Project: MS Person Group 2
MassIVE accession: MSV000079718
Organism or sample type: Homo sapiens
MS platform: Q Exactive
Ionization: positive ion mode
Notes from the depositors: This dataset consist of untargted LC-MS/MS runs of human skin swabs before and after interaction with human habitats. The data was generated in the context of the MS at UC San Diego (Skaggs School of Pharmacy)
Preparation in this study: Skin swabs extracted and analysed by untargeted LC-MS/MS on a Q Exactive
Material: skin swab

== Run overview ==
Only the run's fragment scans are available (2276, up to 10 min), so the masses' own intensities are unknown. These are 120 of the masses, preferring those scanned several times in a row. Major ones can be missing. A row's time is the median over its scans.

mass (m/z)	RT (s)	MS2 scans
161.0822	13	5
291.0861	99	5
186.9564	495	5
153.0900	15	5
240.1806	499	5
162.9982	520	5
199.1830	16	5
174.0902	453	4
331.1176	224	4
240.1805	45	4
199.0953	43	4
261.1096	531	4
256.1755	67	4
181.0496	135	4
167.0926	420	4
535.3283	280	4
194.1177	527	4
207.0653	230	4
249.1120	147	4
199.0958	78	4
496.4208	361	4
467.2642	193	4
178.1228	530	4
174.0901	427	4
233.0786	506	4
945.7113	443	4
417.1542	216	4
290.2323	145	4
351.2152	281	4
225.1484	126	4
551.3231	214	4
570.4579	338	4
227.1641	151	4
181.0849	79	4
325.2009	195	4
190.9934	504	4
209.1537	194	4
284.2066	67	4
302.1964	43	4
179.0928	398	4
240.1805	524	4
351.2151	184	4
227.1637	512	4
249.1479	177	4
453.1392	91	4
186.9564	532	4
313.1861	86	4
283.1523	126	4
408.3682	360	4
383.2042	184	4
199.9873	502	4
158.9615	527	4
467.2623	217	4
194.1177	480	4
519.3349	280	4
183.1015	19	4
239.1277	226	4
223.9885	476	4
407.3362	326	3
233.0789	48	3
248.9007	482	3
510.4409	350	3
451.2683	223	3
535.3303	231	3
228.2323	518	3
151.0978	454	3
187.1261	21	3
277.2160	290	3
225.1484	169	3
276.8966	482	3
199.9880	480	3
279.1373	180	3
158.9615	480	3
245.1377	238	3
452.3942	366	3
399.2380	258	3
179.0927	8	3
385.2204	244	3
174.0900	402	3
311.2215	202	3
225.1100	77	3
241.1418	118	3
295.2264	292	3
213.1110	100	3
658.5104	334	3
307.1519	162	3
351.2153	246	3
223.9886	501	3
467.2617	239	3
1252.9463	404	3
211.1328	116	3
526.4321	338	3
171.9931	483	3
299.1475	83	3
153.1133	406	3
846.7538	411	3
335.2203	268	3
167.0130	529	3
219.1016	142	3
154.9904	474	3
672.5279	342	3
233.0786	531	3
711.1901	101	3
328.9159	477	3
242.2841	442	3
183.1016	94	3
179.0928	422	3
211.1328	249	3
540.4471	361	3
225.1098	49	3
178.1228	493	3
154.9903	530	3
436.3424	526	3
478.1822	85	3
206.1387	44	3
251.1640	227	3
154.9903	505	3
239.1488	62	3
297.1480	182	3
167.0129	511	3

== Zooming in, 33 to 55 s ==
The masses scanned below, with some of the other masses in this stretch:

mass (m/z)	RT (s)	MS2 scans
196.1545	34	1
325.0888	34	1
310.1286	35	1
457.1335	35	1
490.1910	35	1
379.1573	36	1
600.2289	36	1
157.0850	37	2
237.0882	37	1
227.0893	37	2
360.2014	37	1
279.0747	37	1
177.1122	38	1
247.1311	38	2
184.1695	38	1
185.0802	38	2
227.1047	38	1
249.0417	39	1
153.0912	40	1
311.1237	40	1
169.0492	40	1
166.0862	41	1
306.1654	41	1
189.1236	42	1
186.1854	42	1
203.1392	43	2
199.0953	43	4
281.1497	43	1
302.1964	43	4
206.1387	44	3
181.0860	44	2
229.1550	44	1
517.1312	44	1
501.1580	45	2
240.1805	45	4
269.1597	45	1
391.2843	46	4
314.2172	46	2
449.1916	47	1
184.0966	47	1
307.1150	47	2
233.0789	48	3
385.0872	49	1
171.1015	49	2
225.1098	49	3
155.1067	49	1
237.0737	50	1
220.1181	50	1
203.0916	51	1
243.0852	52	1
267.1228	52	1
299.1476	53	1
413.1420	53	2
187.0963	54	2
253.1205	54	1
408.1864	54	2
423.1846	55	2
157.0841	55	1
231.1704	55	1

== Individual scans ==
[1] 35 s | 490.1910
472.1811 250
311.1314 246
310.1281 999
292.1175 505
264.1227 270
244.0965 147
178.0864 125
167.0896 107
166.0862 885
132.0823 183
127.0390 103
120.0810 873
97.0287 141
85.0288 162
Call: C21H32NO12+; most likely C21H31NO12 as [M+H]+. No structure assigned.
Candidates for C21H31NO12 [M+H]+, with the chance of each: O=C(O)C(Cc1ccccc1)NCC1(O)OCC(O)C(OC2OC(CO)C(O)C(O)C2O)C1O, p=24%; O=C(O)C(Cc1ccccc1)NCC1(O)OC(CO)C(OC2OC(CO)C(O)C(O)C2O)C1O (in silico), p=6%; something else, p=70%
Fragment ions: 85.0288: C4H5O2+; 97.0287: C5H5O2+; 120.0810: C8H10N+; 127.0390: C6H7O3+; 166.0862: C9H12NO2+; 178.0864: C10H12NO2+; 244.0965: C14H14NO3+; 264.1227: C14H18NO4+; 292.1175: C15H18NO5+; 310.1281: C15H20NO6+; 472.1811: C21H30NO11+ (H2O lost)

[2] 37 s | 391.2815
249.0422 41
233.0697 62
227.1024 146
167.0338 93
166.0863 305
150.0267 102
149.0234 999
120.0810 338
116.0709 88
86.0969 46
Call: Low-mass fragments fit 120.0810 C8H10N+, 116.0709 C5H10NO2+.

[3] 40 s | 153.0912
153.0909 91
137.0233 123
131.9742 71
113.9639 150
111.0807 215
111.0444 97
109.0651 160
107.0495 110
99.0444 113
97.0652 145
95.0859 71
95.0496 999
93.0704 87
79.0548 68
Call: The ion is C9H13O2+.
Fragment ions: 79.0548: C6H7+ (C3H6O2 lost); 93.0704: C7H9+ (C2H4O2 lost); 95.0496: C6H7O+ (C3H6O lost); 95.0859: C7H11+ (C2H2O2 lost); 97.0652: C6H9O+ (C3H4O lost); 99.0444: C5H7O2+ (C4H6 lost); 107.0495: C7H7O+ (C2H6O lost); 109.0651: C7H9O+ (C2H4O lost); 111.0444: C6H7O2+ (C3H6 lost); 111.0807: C7H11O+ (C2H2O lost); 153.0909: C9H13O2+ (precursor)

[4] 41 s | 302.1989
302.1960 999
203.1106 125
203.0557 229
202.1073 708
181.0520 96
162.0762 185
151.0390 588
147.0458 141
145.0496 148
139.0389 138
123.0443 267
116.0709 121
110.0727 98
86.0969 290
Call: Low-mass fragments fit 86.0969 C5H12N+.

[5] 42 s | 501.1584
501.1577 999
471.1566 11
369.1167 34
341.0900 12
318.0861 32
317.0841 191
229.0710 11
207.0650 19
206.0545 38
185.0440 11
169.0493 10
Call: [M+Na]+ of C20H30O13; a weak lead is COc1cc(OC)c(OC2OC(COC3OCC(O)(CO)C3O)C(O)C(O)C2O)c(OC)c1 or something close to it. Class: Organooxygen compounds.
Fragment ions: 169.0493: C8H9O4+; 185.0440: C8H9O5+; 206.0545: C9H11NaO4+•; 207.0650: C11H11O4+; 229.0710: C10H13O6+; 317.0841: C11H18NaO9+; 369.1167: C15H22NaO9+; 501.1577: C20H30NaO13+ (precursor)

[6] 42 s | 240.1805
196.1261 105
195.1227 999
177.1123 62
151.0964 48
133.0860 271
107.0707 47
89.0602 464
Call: Likely 3,6,9,12-Tetraoxatetradecan-1-ol, CCOCCOCCOCCOCCO (C10H22O5, [M+NH4]+). Class: Organooxygen compounds.
Candidates for C10H22O5 [M+NH4]+, with the chance of each: 3,6,9,12-Tetraoxatetradecan-1-ol, CCOCCOCCOCCOCCO, p=73%; something else, p=27%
Fragment ions: 89.0602: C4H9O2+; 107.0707: C4H11O3+; 151.0964: C6H15O4+ (C4H11NO lost); 177.1123: C8H17O4+; 195.1227: C8H19O5+ (C2H7N lost)

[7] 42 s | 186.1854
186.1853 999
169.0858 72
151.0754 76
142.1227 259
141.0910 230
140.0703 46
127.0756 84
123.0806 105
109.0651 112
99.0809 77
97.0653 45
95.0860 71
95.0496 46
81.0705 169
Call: Ion formula probably C11H24NO+. The call may need more than this one scan.

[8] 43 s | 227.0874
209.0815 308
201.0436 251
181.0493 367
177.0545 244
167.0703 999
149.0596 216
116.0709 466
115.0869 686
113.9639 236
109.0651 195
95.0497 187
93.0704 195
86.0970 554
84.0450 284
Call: Low-mass fragments fit 86.0970 C5H12N+, 84.0450 C4H6NO+.

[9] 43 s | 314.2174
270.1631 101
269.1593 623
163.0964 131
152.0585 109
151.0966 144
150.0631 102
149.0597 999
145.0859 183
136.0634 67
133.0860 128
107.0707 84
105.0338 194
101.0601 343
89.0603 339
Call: Ion formula probably C13H32NO7+.
Fragment ions: 89.0603: C4H9O2+; 101.0601: C5H9O2+; 105.0338: C7H5O+; 107.0707: C4H11O3+; 133.0860: C6H13O3+; 145.0859: C7H13O3+; 149.0597: C9H9O2+; 151.0966: C6H15O4+; 163.0964: C7H15O4+; 269.1593: C11H25O7+ (C2H7N lost)

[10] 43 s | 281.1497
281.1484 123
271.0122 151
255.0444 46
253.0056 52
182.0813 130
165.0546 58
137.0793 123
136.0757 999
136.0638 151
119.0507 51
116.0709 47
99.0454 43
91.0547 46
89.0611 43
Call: C14H21N2O4+; most likely C14H20N2O4 as [M+H]+. No structure assigned. Class: Carboxylic acids and derivatives.
Fragment ions: 91.0547: C7H7+; 116.0709: C5H10NO2+; 136.0638: C7H8N2O+•; 136.0757: C8H10NO+; 165.0546: C9H9O3+; 182.0813: C9H12NO3+ (C5H9NO lost); 281.1484: C14H21N2O4+ (precursor)

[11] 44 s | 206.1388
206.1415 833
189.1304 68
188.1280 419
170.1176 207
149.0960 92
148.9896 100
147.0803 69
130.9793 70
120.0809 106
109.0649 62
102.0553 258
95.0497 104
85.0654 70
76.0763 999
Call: Formula C9H19NO4, ion [M+H]+. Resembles Dexpanthenol (CC(C)(CO)C(O)C(=O)NCCCO) but not peak for peak; possibly an isomer. Compound class: Lipids and lipid-like molecules / Fatty Acyls.
Fragment ions: 76.0763: C3H10NO+; 85.0654: C5H9O+; 95.0497: C6H7O+; 102.0553: C4H8NO2+; 170.1176: C9H16NO2+ (2 H2O lost); 188.1280: C9H18NO3+ (H2O lost)

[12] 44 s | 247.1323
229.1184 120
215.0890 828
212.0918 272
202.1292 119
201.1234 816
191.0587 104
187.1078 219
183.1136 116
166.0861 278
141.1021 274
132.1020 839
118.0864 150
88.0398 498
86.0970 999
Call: Low-mass fragments fit 86.0970 C5H12N+.

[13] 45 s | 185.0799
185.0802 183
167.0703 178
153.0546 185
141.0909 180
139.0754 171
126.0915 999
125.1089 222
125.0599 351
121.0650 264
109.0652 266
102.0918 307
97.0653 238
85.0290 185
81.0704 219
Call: C9H13O4+; most likely C9H12O4 as [M+H]+. No structure assigned.
Candidates for C9H12O4 [M+H]+, with the chance of each: Vanylglycol, COc1cc(C(O)CO)ccc1O, p=15%; something else, p=85%
Fragment ions: 81.0704: C6H9+; 85.0290: C4H5O2+; 97.0653: C6H9O+ (C3H4O3 lost); 109.0652: C7H9O+ (C2H4O3 lost); 121.0650: C8H9O+ (CH2O2 + H2O lost); 125.0599: C7H9O2+ (C2H4O2 lost); 139.0754: C8H11O2+ (CH2O2 lost); 141.0909: C8H13O2+ (CO2 lost); 153.0546: C8H9O3+ (CH4O lost); 167.0703: C9H11O3+ (H2O lost); 185.0802: C9H13O4+ (precursor)

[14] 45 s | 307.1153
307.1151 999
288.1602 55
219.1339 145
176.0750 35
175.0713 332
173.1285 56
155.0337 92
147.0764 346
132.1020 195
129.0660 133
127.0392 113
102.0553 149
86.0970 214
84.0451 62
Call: Low-mass fragments fit 173.1285 C8H17N2O2+, 147.0764 C5H11N2O3+, 132.1020 C6H14NO2+, 129.0660 C5H9N2O2+, 127.0392 C6H7O3+, 102.0553 C4H8NO2+, 86.0970 C5H12N+, 84.0451 C4H6NO+.

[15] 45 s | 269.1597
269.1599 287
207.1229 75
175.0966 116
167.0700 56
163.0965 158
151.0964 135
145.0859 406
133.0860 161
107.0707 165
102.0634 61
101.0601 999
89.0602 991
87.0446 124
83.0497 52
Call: C11H25O7+; most likely C11H24O7 as [M+H]+. No structure assigned.
Candidates for C11H24O7 [M+H]+, with the chance of each: OCCOCCOCCOCC(O)COCCO (in silico), p=9%; 1,3-bis[2-(2-hydroxyethoxy)ethoxy]propan-2-ol, OCCOCCOCC(O)COCCOCCO, p=7%; something else, p=84%
Fragment ions: 83.0497: C5H7O+; 87.0446: C4H7O2+; 89.0602: C4H9O2+; 101.0601: C5H9O2+; 107.0707: C4H11O3+; 133.0860: C6H13O3+; 145.0859: C7H13O3+; 151.0964: C6H15O4+; 163.0965: C7H15O4+; 167.0700: C9H11O3+; 175.0966: C8H15O4+; 207.1229: C9H19O5+ (C2H6O2 lost); 269.1599: C11H25O7+ (precursor)

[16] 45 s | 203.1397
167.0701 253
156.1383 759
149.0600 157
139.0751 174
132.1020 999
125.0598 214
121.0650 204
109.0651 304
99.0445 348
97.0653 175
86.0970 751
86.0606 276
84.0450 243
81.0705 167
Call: Ion formula probably C9H19N2O3+.
Fragment ions: 81.0705: C6H9+; 84.0450: C4H6NO+; 86.0606: C4H8NO+; 86.0970: C5H12N+; 97.0653: C6H9O+; 99.0445: C5H7O2+; 109.0651: C7H9O+; 121.0650: C8H9O+; 125.0598: C7H9O2+; 132.1020: C6H14NO2+ (C3H5NO lost); 139.0751: C8H11O2+

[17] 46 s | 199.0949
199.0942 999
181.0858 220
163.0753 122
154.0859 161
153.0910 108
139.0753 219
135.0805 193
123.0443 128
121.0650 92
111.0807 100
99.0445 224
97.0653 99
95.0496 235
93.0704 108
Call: Low-mass fragments fit 135.0805 C9H11O+, 123.0443 C7H7O2+, 121.0650 C8H9O+, 111.0807 C7H11O+, 99.0445 C5H7O2+.

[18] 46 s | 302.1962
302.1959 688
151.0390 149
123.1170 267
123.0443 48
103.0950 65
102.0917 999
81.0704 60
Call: Likely CC1(C)CC(OC(=O)CCC(=O)O)CC(C)(C)N1CCO (C15H27NO5, [M+H]+).
Candidates for C15H27NO5 [M+H]+, with the chance of each: CC1(C)CC(OC(=O)CCC(=O)O)CC(C)(C)N1CCO, p=71%; something else, p=29%
Fragment ions: 81.0704: C6H9+; 102.0917: C5H12NO+; 123.0443: C7H7O2+; 123.1170: C9H15+; 151.0390: C8H7O3+; 302.1959: C15H28NO5+ (precursor)

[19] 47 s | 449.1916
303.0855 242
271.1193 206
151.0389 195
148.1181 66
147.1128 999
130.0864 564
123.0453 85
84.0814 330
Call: C22H29N2O8+; most likely C22H28N2O8 as [M+H]+. No structure assigned.
Fragment ions: 84.0814: C5H10N+; 130.0864: C6H12NO2+; 147.1128: C6H15N2O2+; 151.0389: C8H7O3+; 303.0855: C16H15O6+

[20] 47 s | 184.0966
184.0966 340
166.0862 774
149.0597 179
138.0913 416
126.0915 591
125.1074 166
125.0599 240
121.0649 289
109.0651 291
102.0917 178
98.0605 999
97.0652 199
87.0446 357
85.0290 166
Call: The ion is C9H14NO3+.
Fragment ions: 85.0290: C4H5O2+ (C5H9NO lost); 87.0446: C4H7O2+ (C5H7NO lost); 97.0652: C6H9O+ (C3H5NO2 lost); 98.0605: C5H8NO+ (C4H6O2 lost); 102.0917: C5H12NO+ (C4H2O2 lost); 109.0651: C7H9O+ (C2H5NO2 lost); 121.0649: C8H9O+ (CH5NO2 lost); 125.0599: C7H9O2+ (C2H5NO lost); 126.0915: C7H12NO+ (C2H2O2 lost); 138.0913: C8H12NO+ (CH2O2 lost); 149.0597: C9H9O2+ (H2O + NH3 lost); 166.0862: C9H12NO2+ (H2O lost); 184.0966: C9H14NO3+ (precursor)

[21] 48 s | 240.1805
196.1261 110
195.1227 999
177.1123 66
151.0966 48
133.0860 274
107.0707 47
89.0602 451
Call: Likely 3,6,9,12-Tetraoxatetradecan-1-ol, CCOCCOCCOCCOCCO (C10H22O5, [M+NH4]+). Class: Organooxygen compounds.
Candidates for C10H22O5 [M+NH4]+, with the chance of each: 3,6,9,12-Tetraoxatetradecan-1-ol, CCOCCOCCOCCOCCO, p=73%; something else, p=27%
Fragment ions: 89.0602: C4H9O2+; 107.0707: C4H11O3+; 151.0966: C6H15O4+ (C4H11NO lost); 177.1123: C8H17O4+; 195.1227: C8H19O5+ (C2H7N lost)

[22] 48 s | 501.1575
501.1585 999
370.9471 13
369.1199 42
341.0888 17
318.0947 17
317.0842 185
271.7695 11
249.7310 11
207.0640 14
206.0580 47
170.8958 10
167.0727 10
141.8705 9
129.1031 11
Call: C20H30NaO13+; most likely C20H30O13 as [M+Na]+. No structure assigned.
Fragment ions: 206.0580: C11H10O4+•; 317.0842: C11H18NaO9+; 369.1199: C17H21O9+; 501.1585: C20H30NaO13+ (precursor)

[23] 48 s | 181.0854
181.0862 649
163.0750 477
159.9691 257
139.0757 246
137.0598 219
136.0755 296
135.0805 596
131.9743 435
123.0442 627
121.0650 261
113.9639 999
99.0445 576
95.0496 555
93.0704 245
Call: The ion is C10H13O3+.
Fragment ions: 93.0704: C7H9+ (C3H4O3 lost); 95.0496: C6H7O+ (C4H6O2 lost); 99.0445: C5H7O2+ (C5H6O lost); 121.0650: C8H9O+ (C2H4O2 lost); 123.0442: C7H7O2+ (C3H6O lost); 135.0805: C9H11O+ (CH2O2 lost); 137.0598: C8H9O2+ (C2H4O lost); 139.0757: C8H11O2+ (C2H2O lost); 163.0750: C10H11O2+ (H2O lost); 181.0862: C10H13O3+ (precursor)

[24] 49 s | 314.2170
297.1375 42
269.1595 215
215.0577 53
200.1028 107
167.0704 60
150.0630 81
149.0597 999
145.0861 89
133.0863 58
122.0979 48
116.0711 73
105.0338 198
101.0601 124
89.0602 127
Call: Ion formula probably C13H32NO7+.
Fragment ions: 89.0602: C4H9O2+; 101.0601: C5H9O2+; 105.0338: C7H5O+; 133.0863: C6H13O3+; 145.0861: C7H13O3+; 149.0597: C9H9O2+; 167.0704: C9H11O3+; 269.1595: C11H25O7+ (C2H7N lost)

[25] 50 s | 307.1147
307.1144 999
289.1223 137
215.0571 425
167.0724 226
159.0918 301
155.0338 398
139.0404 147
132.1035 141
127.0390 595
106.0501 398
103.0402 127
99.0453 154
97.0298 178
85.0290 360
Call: Appears at about the same time as scan 15, and the two masses fit one molecule, C11H24O7, as [M+H]+ there and [M+K]+ here. From this scan alone: Low-mass fragments fit 159.0918 C10H11N2+, 127.0390 C6H7O3+, 106.0501 C3H8NO3+, 85.0290 C4H5O2+. Candidate ion formulas, none certain: C12H15N6O4+ 0.17.

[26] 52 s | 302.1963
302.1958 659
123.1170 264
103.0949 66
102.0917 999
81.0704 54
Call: [M+H]+ of C15H27NO5; best candidate, uncertain: CC1(C)CC(OC(=O)CCC(=O)O)CC(C)(C)N1CCO.
Candidates for C15H27NO5 [M+H]+, with the chance of each: CC1(C)CC(OC(=O)CCC(=O)O)CC(C)(C)N1CCO, p=66%; CC1(C)CC(O)CC(C)(C)N1CCOC(=O)CCC(=O)O, p=5%; CCON1C(C)(C)CC(OC(=O)CCC(=O)O)CC1(C)C, p=4%; CC(O)N1C(C)(C)CC(OC(=O)CCC(=O)O)CC1(C)C, p=3%; something else, p=22%
Fragment ions: 81.0704: C6H9+; 102.0917: C5H12NO+; 123.1170: C9H15+; 302.1958: C15H28NO5+ (precursor)

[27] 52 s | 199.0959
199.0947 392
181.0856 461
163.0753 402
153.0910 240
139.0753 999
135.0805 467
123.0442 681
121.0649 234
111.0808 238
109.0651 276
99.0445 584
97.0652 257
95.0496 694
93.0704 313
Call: The ion is C10H15O4+.
Fragment ions: 93.0704: C7H9+; 95.0496: C6H7O+; 97.0652: C6H9O+; 99.0445: C5H7O2+; 109.0651: C7H9O+ (C3H6O3 lost); 111.0808: C7H11O+ (C3H4O3 lost); 121.0649: C8H9O+ (C2H6O3 lost); 123.0442: C7H7O2+ (C3H8O2 lost); 135.0805: C9H11O+ (CH2O2 + H2O lost); 139.0753: C8H11O2+ (C2H4O2 lost); 153.0910: C9H13O2+ (CH2O2 lost); 163.0753: C10H11O2+ (2 H2O lost); 181.0856: C10H13O3+ (H2O lost); 199.0947: C10H15O4+ (precursor)

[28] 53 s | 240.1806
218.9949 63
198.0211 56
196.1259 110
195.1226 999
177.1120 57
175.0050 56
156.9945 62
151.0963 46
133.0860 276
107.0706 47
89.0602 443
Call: Likely 3,6,9,12-Tetraoxatetradecan-1-ol, CCOCCOCCOCCOCCO (C10H22O5, [M+NH4]+). Class: Organooxygen compounds.
Candidates for C10H22O5 [M+NH4]+, with the chance of each: 3,6,9,12-Tetraoxatetradecan-1-ol, CCOCCOCCOCCOCCO, p=72%; something else, p=28%
Fragment ions: 89.0602: C4H9O2+; 107.0706: C4H11O3+; 151.0963: C6H15O4+ (C4H11NO lost); 177.1120: C8H17O4+; 195.1226: C8H19O5+ (C2H7N lost)

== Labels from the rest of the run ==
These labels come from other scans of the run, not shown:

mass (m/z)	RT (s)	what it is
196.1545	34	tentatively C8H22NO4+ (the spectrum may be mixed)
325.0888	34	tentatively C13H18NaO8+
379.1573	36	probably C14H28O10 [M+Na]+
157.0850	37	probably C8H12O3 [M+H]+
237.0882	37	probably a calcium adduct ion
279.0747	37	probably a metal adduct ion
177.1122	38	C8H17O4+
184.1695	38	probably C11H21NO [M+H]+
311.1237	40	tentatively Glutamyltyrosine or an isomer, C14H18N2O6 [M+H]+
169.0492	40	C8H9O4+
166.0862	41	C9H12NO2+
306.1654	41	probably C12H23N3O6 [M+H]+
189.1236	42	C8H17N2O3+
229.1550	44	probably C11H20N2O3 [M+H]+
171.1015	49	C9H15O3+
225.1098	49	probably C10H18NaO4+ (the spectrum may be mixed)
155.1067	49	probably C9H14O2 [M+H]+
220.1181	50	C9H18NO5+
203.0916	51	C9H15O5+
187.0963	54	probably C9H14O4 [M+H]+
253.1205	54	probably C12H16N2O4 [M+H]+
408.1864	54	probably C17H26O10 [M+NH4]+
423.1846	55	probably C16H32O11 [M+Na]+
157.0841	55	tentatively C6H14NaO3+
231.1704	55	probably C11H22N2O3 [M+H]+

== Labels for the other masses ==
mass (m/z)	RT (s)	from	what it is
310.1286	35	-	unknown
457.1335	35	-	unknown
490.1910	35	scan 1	probably C21H31NO12 [M+H]+
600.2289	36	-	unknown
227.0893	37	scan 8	unknown
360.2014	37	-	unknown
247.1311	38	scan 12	unknown
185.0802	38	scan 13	probably C9H12O4 [M+H]+
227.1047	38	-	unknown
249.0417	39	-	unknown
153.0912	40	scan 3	C9H13O2+
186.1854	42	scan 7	tentatively C11H24NO+
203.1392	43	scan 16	tentatively C9H19N2O3+
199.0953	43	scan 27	C10H15O4+
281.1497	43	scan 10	probably C14H20N2O4 [M+H]+
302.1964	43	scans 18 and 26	likely CC1(C)CC(OC(=O)CCC(=O)O)CC(C)(C)N1CCO, C15H27NO5 [M+H]+, usually a lab contaminant
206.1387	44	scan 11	tentatively Dexpanthenol or an isomer, C9H19NO4 [M+H]+
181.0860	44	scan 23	C10H13O3+
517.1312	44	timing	probably [M+K]+ of the molecule that gives 501.1580 (C20H30O13)
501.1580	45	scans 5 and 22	tentatively COc1cc(OC)c(OC2OC(COC3OCC(O)(CO)C3O)C(O)C(O)C2O)c(OC)c1 or an isomer, C20H30O13 [M+Na]+
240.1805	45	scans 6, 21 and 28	likely 3,6,9,12-Tetraoxatetradecan-1-ol, C10H22O5 [M+NH4]+, usually a lab contaminant
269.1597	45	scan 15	probably C11H24O7 [M+H]+
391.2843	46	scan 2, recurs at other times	unknown (perhaps background, or a peak's tail)
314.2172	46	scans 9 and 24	tentatively C13H32NO7+
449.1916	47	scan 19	probably C22H28N2O8 [M+H]+
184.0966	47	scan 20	C9H14NO3+
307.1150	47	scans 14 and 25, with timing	probably [M+K]+ of the molecule that gives 269.1597 (C11H24O7)
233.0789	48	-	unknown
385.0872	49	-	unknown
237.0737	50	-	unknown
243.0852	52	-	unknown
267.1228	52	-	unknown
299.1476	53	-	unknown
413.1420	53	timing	probably [M+Na]+ of the molecule that gives 408.1864 (C17H26O10)

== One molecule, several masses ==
- At 45 s, 2 masses probably come from one molecule, tentatively COc1cc(OC)c(OC2OC(COC3OCC(O)(CO)C3O)C(O)C(O)C2O)c(OC)c1 or an isomer (C20H30O13): 501.1580 [M+Na]+ and 517.1312 [M+K]+.
- At 45 s, 2 masses probably come from one molecule, C11H24O7: 269.1597 [M+H]+ and 307.1150 [M+K]+.
- At 54 s, 2 masses probably come from one molecule, C17H26O10: 408.1864 [M+NH4]+ and 413.1420 [M+Na]+.